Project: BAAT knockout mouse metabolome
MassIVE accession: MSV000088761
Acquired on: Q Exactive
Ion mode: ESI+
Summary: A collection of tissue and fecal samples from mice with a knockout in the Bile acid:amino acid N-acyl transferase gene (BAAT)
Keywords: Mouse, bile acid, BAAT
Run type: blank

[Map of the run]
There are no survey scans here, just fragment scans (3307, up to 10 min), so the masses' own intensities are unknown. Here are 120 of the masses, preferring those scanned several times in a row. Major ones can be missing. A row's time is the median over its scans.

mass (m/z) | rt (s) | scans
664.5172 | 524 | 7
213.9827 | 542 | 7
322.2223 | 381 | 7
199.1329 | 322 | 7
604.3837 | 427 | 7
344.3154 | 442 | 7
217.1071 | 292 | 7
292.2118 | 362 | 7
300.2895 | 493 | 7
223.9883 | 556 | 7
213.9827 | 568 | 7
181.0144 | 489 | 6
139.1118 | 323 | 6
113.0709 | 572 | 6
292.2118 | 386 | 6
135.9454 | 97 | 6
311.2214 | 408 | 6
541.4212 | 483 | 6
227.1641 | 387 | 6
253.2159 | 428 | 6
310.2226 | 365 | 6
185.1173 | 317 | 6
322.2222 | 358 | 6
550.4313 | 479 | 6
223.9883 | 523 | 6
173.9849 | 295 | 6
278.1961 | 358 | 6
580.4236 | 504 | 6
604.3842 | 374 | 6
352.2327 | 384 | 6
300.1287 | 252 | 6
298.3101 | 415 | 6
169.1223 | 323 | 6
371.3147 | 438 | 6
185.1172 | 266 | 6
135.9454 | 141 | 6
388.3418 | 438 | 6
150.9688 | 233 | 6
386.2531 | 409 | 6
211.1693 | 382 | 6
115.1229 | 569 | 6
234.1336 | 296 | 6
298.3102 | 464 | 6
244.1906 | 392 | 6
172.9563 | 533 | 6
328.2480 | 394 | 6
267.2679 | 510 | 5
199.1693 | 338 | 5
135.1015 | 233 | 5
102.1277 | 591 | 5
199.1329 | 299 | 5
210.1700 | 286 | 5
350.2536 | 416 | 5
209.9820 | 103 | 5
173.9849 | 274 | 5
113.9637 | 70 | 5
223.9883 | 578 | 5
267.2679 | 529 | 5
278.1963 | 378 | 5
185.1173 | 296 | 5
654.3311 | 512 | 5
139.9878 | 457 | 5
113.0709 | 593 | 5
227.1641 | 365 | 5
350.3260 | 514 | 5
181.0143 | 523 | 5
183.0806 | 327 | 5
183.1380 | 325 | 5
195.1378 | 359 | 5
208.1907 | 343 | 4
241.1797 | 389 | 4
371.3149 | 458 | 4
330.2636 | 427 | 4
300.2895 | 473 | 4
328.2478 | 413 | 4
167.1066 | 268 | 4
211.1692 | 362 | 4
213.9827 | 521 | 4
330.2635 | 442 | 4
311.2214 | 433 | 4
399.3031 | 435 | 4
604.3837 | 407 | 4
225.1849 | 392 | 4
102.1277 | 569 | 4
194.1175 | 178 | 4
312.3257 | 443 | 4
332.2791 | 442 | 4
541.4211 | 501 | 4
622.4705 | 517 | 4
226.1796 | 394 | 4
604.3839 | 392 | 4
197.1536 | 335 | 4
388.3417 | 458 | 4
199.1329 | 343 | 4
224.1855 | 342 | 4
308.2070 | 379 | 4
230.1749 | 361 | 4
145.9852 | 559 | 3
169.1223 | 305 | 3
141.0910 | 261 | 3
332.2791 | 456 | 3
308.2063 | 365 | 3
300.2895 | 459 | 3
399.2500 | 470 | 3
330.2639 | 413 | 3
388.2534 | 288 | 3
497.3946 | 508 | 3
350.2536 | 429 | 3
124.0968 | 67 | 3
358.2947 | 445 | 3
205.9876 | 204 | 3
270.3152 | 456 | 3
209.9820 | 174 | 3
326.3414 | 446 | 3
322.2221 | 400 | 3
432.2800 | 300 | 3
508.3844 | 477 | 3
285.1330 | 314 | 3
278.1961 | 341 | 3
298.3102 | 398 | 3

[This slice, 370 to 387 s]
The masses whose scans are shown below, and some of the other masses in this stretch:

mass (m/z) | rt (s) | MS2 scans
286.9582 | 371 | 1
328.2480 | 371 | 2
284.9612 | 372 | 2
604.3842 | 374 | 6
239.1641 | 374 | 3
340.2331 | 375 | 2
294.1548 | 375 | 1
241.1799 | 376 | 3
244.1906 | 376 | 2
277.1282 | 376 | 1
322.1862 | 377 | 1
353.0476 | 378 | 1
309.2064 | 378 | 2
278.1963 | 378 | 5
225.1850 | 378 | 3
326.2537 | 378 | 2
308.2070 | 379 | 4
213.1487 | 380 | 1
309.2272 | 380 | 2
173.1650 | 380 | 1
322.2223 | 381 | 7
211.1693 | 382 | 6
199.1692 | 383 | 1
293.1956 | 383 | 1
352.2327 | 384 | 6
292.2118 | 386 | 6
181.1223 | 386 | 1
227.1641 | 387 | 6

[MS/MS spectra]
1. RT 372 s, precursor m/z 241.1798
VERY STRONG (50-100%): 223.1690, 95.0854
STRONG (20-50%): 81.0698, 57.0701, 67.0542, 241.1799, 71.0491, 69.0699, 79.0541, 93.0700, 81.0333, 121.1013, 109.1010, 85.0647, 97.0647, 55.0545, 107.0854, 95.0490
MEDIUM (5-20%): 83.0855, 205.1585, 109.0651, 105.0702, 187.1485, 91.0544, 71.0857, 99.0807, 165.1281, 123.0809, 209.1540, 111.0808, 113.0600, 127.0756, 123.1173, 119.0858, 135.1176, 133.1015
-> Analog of FA 18:3;O; mass difference -54.0470, -C4H6. So [M+H]+ of C14H24O3. The scaffold is a hypothesis.
Peak formulas, by exact mass: 55.0545 C4H7+; 57.0701 C4H9+; 67.0542 C5H7+; 69.0699 C5H9+; 71.0491 C4H7O+; 71.0857 C5H11+; 79.0541 C6H7+; 81.0333 C5H5O+; 81.0698 C6H9+; 83.0855 C6H11+; 91.0544 C7H7+; 93.0700 C7H9+; 95.0490 C6H7O+; 95.0854 C7H11+; 97.0647 C6H9O+; 99.0807 C6H11O+; 105.0702 C8H9+; 107.0854 C8H11+; 109.0651 C7H9O+; 109.1010 C8H13+; 111.0808 C7H11O+; 119.0858 C9H11+; 121.1013 C9H13+; 123.0809 C8H11O+; 123.1173 C9H15+; 135.1176 C10H15+; 165.1281 C11H17O+ loss of C3H8O2; 223.1690 C14H23O2+ loss of H2O; 241.1799 C14H25O3+ precursor

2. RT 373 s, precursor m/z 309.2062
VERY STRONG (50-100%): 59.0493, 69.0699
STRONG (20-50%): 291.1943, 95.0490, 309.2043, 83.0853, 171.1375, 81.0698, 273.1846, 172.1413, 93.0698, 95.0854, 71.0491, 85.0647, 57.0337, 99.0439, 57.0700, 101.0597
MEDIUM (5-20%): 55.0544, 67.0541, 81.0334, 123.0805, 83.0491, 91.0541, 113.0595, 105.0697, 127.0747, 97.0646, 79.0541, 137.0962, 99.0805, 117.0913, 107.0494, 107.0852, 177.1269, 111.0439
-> The ion is C18H29O4+. Estimated probability 0.93.
Peak formulas, by exact mass: 55.0544 C4H7+; 57.0337 C3H5O+; 57.0700 C4H9+; 59.0493 C3H7O+; 67.0541 C5H7+; 69.0699 C5H9+; 71.0491 C4H7O+; 79.0541 C6H7+; 81.0334 C5H5O+; 81.0698 C6H9+; 83.0491 C5H7O+; 83.0853 C6H11+; 85.0647 C5H9O+; 91.0541 C7H7+; 93.0698 C7H9+; 95.0490 C6H7O+; 95.0854 C7H11+; 97.0646 C6H9O+; 99.0439 C5H7O2+; 99.0805 C6H11O+; 101.0597 C5H9O2+; 105.0697 C8H9+; 107.0494 C7H7O+; 107.0852 C8H11+; 111.0439 C6H7O2+; 113.0595 C6H9O2+; 117.0913 C6H13O2+; 123.0805 C8H11O+; 127.0747 C7H11O2+; 137.0962 C9H13O+; 171.1375 C10H19O2+; 177.1269 C12H17O+; 273.1846 C18H25O2+ loss of 2 H2O; 291.1943 C18H27O3+ loss of H2O; 309.2043 C18H29O4+ precursor

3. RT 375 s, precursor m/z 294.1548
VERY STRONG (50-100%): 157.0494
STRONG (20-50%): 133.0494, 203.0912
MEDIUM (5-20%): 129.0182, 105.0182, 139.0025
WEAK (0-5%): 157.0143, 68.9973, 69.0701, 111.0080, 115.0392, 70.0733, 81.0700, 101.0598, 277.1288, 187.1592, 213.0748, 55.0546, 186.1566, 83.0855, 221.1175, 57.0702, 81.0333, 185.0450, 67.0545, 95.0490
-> [M+NH4]+ of Triethyl citrate (C12H20O7); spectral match. CCOC(=O)CC(O)(CC(=O)OCC)C(=O)OCC.
Peak formulas, by exact mass: 68.9973 C3HO2+; 105.0182 C3H5O4+; 111.0080 C5H3O3+; 115.0392 C5H7O3+; 129.0182 C5H5O4+; 133.0494 C5H9O4+; 157.0494 C7H9O4+; 203.0912 C9H15O5+ loss of C3H9NO2

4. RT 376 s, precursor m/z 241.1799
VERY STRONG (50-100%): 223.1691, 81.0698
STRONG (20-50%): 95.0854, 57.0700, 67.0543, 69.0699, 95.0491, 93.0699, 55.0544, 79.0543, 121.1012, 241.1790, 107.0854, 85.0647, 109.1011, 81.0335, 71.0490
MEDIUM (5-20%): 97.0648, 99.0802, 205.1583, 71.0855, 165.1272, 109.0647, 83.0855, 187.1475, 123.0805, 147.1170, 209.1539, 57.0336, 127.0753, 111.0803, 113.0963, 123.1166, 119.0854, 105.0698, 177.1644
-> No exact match. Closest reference: 8-hydroxy-8-(3-octyloxiran-2-yl)octanoic acid, CCCCCCCCC1OC1C(O)CCCCCCC(=O)O ([M+H-H2O]+ 297.2424), shifted by -56.0626 (-C4H8). Ion formula C14H25O3+. The formula is firmer than the structure.
Peak formulas, by exact mass: 55.0544 C4H7+; 57.0700 C4H9+; 67.0543 C5H7+; 69.0699 C5H9+; 71.0855 C5H11+; 79.0543 C6H7+; 81.0698 C6H9+; 83.0855 C6H11+; 85.0647 C5H9O+; 93.0699 C7H9+; 95.0854 C7H11+; 97.0648 C6H9O+; 99.0802 C6H11O+; 105.0698 C8H9+; 107.0854 C8H11+; 109.0647 C7H9O+; 109.1011 C8H13+; 111.0803 C7H11O+; 119.0854 C9H11+; 121.1012 C9H13+; 123.0805 C8H11O+; 123.1166 C9H15+; 127.0753 C7H11O2+; 147.1170 C11H15+; 177.1644 C13H21+ loss of CH2O2 + H2O; 187.1475 C14H19+ loss of 3 H2O; 205.1583 C14H21O+ loss of 2 H2O; 223.1691 C14H23O2+ loss of H2O; 241.1790 C14H25O3+ precursor

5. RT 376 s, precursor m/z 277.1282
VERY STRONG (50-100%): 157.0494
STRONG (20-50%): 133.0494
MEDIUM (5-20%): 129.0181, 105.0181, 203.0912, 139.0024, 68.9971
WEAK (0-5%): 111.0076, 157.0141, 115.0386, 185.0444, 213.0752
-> Elutes with scan 3, and the two masses fit one molecule, C12H20O7, as [M+NH4]+ there and [M+H]+ here. [M+H]+, C12H20O7, CCOC(=O)CC(O)(CC(=O)OCC)C(=O)OCC, Triethyl citrate [level 2].
Peak formulas, by exact mass: 68.9971 C3HO2+; 105.0181 C3H5O4+; 111.0076 C5H3O3+; 115.0386 C5H7O3+; 129.0181 C5H5O4+; 133.0494 C5H9O4+; 157.0494 C7H9O4+; 203.0912 C9H15O5+ loss of C3H6O2; 213.0752 C10H13O5+

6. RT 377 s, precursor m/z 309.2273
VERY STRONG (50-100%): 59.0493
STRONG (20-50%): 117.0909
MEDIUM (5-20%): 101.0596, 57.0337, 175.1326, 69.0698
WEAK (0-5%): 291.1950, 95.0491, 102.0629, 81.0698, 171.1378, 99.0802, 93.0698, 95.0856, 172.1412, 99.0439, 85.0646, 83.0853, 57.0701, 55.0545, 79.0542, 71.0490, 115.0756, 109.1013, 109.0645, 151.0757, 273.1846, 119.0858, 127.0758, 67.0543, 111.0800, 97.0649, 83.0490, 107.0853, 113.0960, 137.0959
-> The ion is C15H33O6+. Estimated probability 1.00.
Peak formulas, by exact mass: 57.0337 C3H5O+; 59.0493 C3H7O+; 69.0698 C5H9+; 101.0596 C5H9O2+; 117.0909 C6H13O2+; 175.1326 C9H19O3+

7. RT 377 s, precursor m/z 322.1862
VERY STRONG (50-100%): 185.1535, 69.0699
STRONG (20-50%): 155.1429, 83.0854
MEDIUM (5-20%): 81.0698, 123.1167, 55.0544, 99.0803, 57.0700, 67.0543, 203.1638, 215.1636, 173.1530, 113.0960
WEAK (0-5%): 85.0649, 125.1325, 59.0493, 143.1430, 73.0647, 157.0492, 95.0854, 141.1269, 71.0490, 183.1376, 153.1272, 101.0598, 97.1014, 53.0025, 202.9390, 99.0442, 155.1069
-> Tentative formulas, best first: C14H28NO7+ 0.86. If right, neutral C14H24O7, [M+NH4]+. If C14H28NO7+: assigned product ions: 215.1636 C12H23O3+, 203.1638 C11H23O3+, 185.1535 C11H21O2+, 173.1530 C10H21O2+, 155.1429 C10H19O+, 125.1325 C9H17+, 123.1167 C9H15+, 113.0960 C7H13O+, 99.0803 C6H11O+, 85.0649 C5H9O+, 83.0854 C6H11+, 81.0698 C6H9+, 69.0699 C5H9+, 67.0543 C5H7+, 57.0700 C4H9+, 55.0544 C4H7+.

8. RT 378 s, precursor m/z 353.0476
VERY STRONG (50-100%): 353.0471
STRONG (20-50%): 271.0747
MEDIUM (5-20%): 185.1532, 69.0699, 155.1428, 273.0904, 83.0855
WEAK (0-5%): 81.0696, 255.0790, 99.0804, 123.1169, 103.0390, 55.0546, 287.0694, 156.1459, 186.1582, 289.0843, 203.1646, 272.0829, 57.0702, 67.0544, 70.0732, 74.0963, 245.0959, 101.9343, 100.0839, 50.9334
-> Mass differences fit SO3 to 273.0904. Low-mass fragments fit 123.1169 C9H15+, 103.0390 C4H7O3+, 99.0804 C6H11O+, 83.0855 C6H11+, 81.0696 C6H9+, 69.0699 C5H9+, 55.0546 C4H7+.

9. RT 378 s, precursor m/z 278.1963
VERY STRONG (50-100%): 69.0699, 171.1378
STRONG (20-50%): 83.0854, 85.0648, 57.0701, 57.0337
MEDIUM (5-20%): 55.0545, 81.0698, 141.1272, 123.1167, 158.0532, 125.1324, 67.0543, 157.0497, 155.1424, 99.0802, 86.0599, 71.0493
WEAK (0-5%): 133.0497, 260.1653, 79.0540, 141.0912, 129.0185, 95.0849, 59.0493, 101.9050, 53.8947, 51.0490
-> C13H28NO5+; most likely C13H24O5 as [M+NH4]+. No structure assigned. Estimated probability 0.96.
Peak formulas, by exact mass: 55.0545 C4H7+; 57.0337 C3H5O+; 57.0701 C4H9+; 67.0543 C5H7+; 69.0699 C5H9+; 71.0493 C4H7O+; 81.0698 C6H9+; 83.0854 C6H11+; 85.0648 C5H9O+; 99.0802 C6H11O+; 123.1167 C9H15+; 125.1324 C9H17+; 133.0497 C5H9O4+; 141.1272 C9H17O+; 155.1424 C10H19O+; 171.1378 C10H19O2+

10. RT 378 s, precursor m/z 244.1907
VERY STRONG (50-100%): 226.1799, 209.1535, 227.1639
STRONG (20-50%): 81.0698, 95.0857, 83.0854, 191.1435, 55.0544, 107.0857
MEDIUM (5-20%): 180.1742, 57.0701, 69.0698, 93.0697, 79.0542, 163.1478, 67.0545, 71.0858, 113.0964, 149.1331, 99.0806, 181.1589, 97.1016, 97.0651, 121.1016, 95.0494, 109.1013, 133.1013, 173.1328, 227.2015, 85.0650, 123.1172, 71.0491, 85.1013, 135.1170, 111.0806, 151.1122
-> The ion is C13H26NO3+. Estimated probability 0.99.
Peak formulas, by exact mass: 55.0544 C4H7+; 57.0701 C4H9+; 67.0545 C5H7+; 69.0698 C5H9+; 71.0491 C4H7O+; 71.0858 C5H11+; 79.0542 C6H7+; 81.0698 C6H9+; 83.0854 C6H11+; 85.0650 C5H9O+; 85.1013 C6H13+; 93.0697 C7H9+; 95.0494 C6H7O+; 95.0857 C7H11+; 97.0651 C6H9O+; 97.1016 C7H13+; 99.0806 C6H11O+; 107.0857 C8H11+; 109.1013 C8H13+; 111.0806 C7H11O+; 113.0964 C7H13O+; 121.1016 C9H13+; 123.1172 C9H15+; 133.1013 C10H13+; 135.1170 C10H15+; 149.1331 C11H17+; 151.1122 C10H15O+; 163.1478 C12H19+; 173.1328 C13H17+; 180.1742 C12H22N+ loss of CH2O2 + H2O; 181.1589 C12H21O+ loss of CH5NO2; 191.1435 C13H19O+ loss of 2 H2O + NH3; 209.1535 C13H21O2+ loss of H2O + NH3; 226.1799 C13H24NO2+ loss of H2O; 227.1639 C13H23O3+ loss of NH3

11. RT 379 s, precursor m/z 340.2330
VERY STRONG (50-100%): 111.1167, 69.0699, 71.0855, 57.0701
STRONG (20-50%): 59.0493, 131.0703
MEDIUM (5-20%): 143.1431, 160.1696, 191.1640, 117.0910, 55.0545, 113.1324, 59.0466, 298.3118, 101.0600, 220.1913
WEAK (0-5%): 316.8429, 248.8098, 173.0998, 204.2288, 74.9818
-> Ion formula probably C15H34NO7+. Estimated probability 0.64.
Peak formulas, by exact mass: 55.0545 C4H7+; 57.0701 C4H9+; 59.0493 C3H7O+; 69.0699 C5H9+; 71.0855 C5H11+; 101.0600 C5H9O2+; 111.1167 C8H15+; 113.1324 C8H17+; 117.0910 C6H13O2+; 131.0703 C6H11O3+; 143.1431 C9H19O+; 160.1696 C9H22NO+; 191.1640 C10H23O3+; 220.1913 C11H26NO3+

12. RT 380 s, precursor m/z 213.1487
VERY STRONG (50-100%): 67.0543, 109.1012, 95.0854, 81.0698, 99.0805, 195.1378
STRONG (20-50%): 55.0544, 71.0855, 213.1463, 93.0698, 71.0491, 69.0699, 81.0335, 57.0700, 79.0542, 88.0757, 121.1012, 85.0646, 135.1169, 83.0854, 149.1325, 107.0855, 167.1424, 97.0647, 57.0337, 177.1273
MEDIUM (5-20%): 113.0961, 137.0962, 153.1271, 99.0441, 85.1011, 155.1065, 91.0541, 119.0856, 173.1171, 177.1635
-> The ion is C12H21O3+. Estimated probability 1.00.
Peak formulas, by exact mass: 55.0544 C4H7+; 57.0337 C3H5O+; 57.0700 C4H9+; 67.0543 C5H7+; 69.0699 C5H9+; 71.0491 C4H7O+; 71.0855 C5H11+; 79.0542 C6H7+; 81.0335 C5H5O+; 81.0698 C6H9+; 83.0854 C6H11+; 85.0646 C5H9O+; 85.1011 C6H13+; 91.0541 C7H7+; 93.0698 C7H9+; 95.0854 C7H11+; 97.0647 C6H9O+; 99.0441 C5H7O2+; 99.0805 C6H11O+; 107.0855 C8H11+; 109.1012 C8H13+; 113.0961 C7H13O+; 119.0856 C9H11+; 121.1012 C9H13+ loss of C3H8O3; 135.1169 C10H15+ loss of C2H6O3; 137.0962 C9H13O+ loss of C3H8O2; 149.1325 C11H17+ loss of CH2O2 + H2O; 153.1271 C10H17O+ loss of C2H4O2; 155.1065 C9H15O2+ loss of C3H6O; 167.1424 C11H19O+ loss of CH2O2; 173.1171 C9H17O3+ loss of C3H4; 177.1273 C12H17O+ loss of 2 H2O; 195.1378 C12H19O2+ loss of H2O; 213.1463 C12H21O3+ precursor

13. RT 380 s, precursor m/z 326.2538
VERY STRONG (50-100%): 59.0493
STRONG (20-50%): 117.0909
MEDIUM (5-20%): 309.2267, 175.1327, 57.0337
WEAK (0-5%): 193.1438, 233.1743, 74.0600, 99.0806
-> [M+NH4]+ of C15H32O6, probably PPG (5), CC(O)COC(C)COC(C)COC(C)COC(C)CO. Estimated probability 0.71. Class: Organooxygen compounds.
Peak formulas, by exact mass: 57.0337 C3H5O+; 59.0493 C3H7O+; 117.0909 C6H13O2+; 175.1327 C9H19O3+; 309.2267 C15H33O6+ loss of NH3
Candidates for C15H32O6 [M+NH4]+, with the chance of each: PPG (5), CC(O)COC(C)COC(C)COC(C)COC(C)CO 0.71; OCCCOCCCOCCCOCCCOCCCO 0.09; CC(O)COCC(C)OC(C)COCC(C)OC(C)CO 0.03; other 0.17

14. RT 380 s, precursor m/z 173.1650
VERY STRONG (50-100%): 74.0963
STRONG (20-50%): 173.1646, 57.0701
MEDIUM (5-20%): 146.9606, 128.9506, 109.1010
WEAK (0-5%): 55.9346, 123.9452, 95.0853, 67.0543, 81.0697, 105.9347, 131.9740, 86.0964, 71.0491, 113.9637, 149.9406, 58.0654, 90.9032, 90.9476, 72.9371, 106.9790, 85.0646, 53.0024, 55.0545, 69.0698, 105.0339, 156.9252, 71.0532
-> C9H21N2O+; most likely C9H20N2O as [M+H]+. No structure assigned. Estimated probability 0.93.
Peak formulas, by exact mass: 57.0701 C4H9+; 67.0543 C5H7+; 74.0963 C4H12N+ loss of C5H9NO; 95.0853 C7H11+; 109.1010 C8H13+; 173.1646 C9H21N2O+ precursor
Candidates for C9H20N2O [M+H]+, with the chance of each: N,N'-Dibutylurea, CCCCNC(=O)NCCCC 0.27; other 0.73

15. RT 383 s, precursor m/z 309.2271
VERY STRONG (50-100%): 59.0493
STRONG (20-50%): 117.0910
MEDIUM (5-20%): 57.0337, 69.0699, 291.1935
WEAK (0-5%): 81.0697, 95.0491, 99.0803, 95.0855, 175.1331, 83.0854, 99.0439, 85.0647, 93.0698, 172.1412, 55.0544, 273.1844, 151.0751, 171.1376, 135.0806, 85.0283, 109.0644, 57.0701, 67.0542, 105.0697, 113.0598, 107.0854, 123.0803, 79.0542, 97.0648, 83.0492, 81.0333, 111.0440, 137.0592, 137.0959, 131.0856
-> Comes out with scan 13, and together they fit one molecule, C15H32O6, as [M+NH4]+ there and [M+H]+ here. So this ion is probably C15H33O6+.
Peak formulas, by exact mass: 57.0337 C3H5O+; 59.0493 C3H7O+; 69.0699 C5H9+; 81.0697 C6H9+; 95.0491 C6H7O+; 99.0803 C6H11O+; 117.0910 C6H13O2+
Candidates for C15H32O6 [M+H]+, with the chance of each: PPG (5), CC(O)COC(C)COC(C)COC(C)COC(C)CO 0.28; CC(O)COCC(C)OC(C)COCC(C)OC(C)CO 0.08; CC(O)COC(C)COCC(C)OCC(C)OCC(C)O 0.04; OCCCOCCCOCCCOCCCOCCCO 0.03; other 0.57

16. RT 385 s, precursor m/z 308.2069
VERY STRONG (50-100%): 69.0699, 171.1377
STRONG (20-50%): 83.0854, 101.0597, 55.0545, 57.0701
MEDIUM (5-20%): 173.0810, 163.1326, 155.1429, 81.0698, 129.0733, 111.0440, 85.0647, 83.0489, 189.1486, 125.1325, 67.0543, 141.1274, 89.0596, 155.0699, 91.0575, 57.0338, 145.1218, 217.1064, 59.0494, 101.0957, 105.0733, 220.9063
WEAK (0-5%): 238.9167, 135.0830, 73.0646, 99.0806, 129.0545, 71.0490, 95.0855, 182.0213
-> Ion formula probably C14H30NO6+. Estimated probability 0.51.
Peak formulas, by exact mass: 55.0545 C4H7+; 57.0338 C3H5O+; 57.0701 C4H9+; 59.0494 C3H7O+; 67.0543 C5H7+; 69.0699 C5H9+; 71.0490 C4H7O+; 73.0646 C4H9O+; 81.0698 C6H9+; 83.0489 C5H7O+; 83.0854 C6H11+; 85.0647 C5H9O+; 89.0596 C4H9O2+; 95.0855 C7H11+; 99.0806 C6H11O+; 101.0597 C5H9O2+; 101.0957 C6H13O+; 111.0440 C6H7O2+; 125.1325 C9H17+; 129.0545 C6H9O3+; 141.1274 C9H17O+; 145.1218 C8H17O2+; 155.0699 C8H11O3+; 155.1429 C10H19O+; 163.1326 C8H19O3+; 171.1377 C10H19O2+; 189.1486 C10H21O3+

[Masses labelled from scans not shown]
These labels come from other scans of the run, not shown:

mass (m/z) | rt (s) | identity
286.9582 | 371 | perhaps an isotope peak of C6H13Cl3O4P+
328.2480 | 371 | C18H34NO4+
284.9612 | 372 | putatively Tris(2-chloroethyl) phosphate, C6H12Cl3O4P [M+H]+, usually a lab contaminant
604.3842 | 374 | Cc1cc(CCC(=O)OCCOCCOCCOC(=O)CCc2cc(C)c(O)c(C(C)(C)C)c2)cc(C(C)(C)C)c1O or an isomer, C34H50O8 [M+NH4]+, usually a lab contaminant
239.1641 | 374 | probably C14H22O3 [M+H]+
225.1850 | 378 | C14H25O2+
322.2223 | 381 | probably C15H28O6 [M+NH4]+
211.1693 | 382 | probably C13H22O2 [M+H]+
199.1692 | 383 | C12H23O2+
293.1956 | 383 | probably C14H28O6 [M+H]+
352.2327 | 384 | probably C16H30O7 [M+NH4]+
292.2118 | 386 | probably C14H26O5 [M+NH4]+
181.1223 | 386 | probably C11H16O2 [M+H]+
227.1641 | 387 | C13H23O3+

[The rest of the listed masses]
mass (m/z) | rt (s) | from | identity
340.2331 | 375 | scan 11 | tentatively C15H34NO7+
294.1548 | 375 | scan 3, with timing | probably [M+NH4]+ of the molecule that gives 277.1282 (putatively Triethyl citrate), usually a lab contaminant
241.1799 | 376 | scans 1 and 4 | probably C14H24O3 [M+H]+
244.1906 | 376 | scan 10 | C13H26NO3+
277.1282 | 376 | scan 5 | putatively Triethyl citrate, C12H20O7 [M+H]+, usually a lab contaminant
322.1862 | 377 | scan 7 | not assigned
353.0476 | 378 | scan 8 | not assigned
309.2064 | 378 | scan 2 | C18H29O4+
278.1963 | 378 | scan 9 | probably C13H24O5 [M+NH4]+
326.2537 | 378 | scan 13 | likely PPG (5), C15H32O6 [M+NH4]+, usually a lab contaminant
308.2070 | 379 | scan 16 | tentatively C14H30NO6+
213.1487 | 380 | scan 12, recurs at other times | C12H21O3+ (perhaps background, or a peak's tail)
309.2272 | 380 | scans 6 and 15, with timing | probably [M+H]+ of the molecule that gives 326.2537 (likely PPG (5)), usually a lab contaminant
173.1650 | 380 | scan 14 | probably C9H20N2O [M+H]+

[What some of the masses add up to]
- At 376 s, 2 masses probably come from one molecule, putatively Triethyl citrate (C12H20O7), usually a lab contaminant: 277.1282 [M+H]+ and 294.1548 [M+NH4]+.
- At 378 s, 2 masses probably come from one molecule, likely PPG (5) (C15H32O6), usually a lab contaminant: 326.2537 [M+NH4]+ and 309.2272 [M+H]+.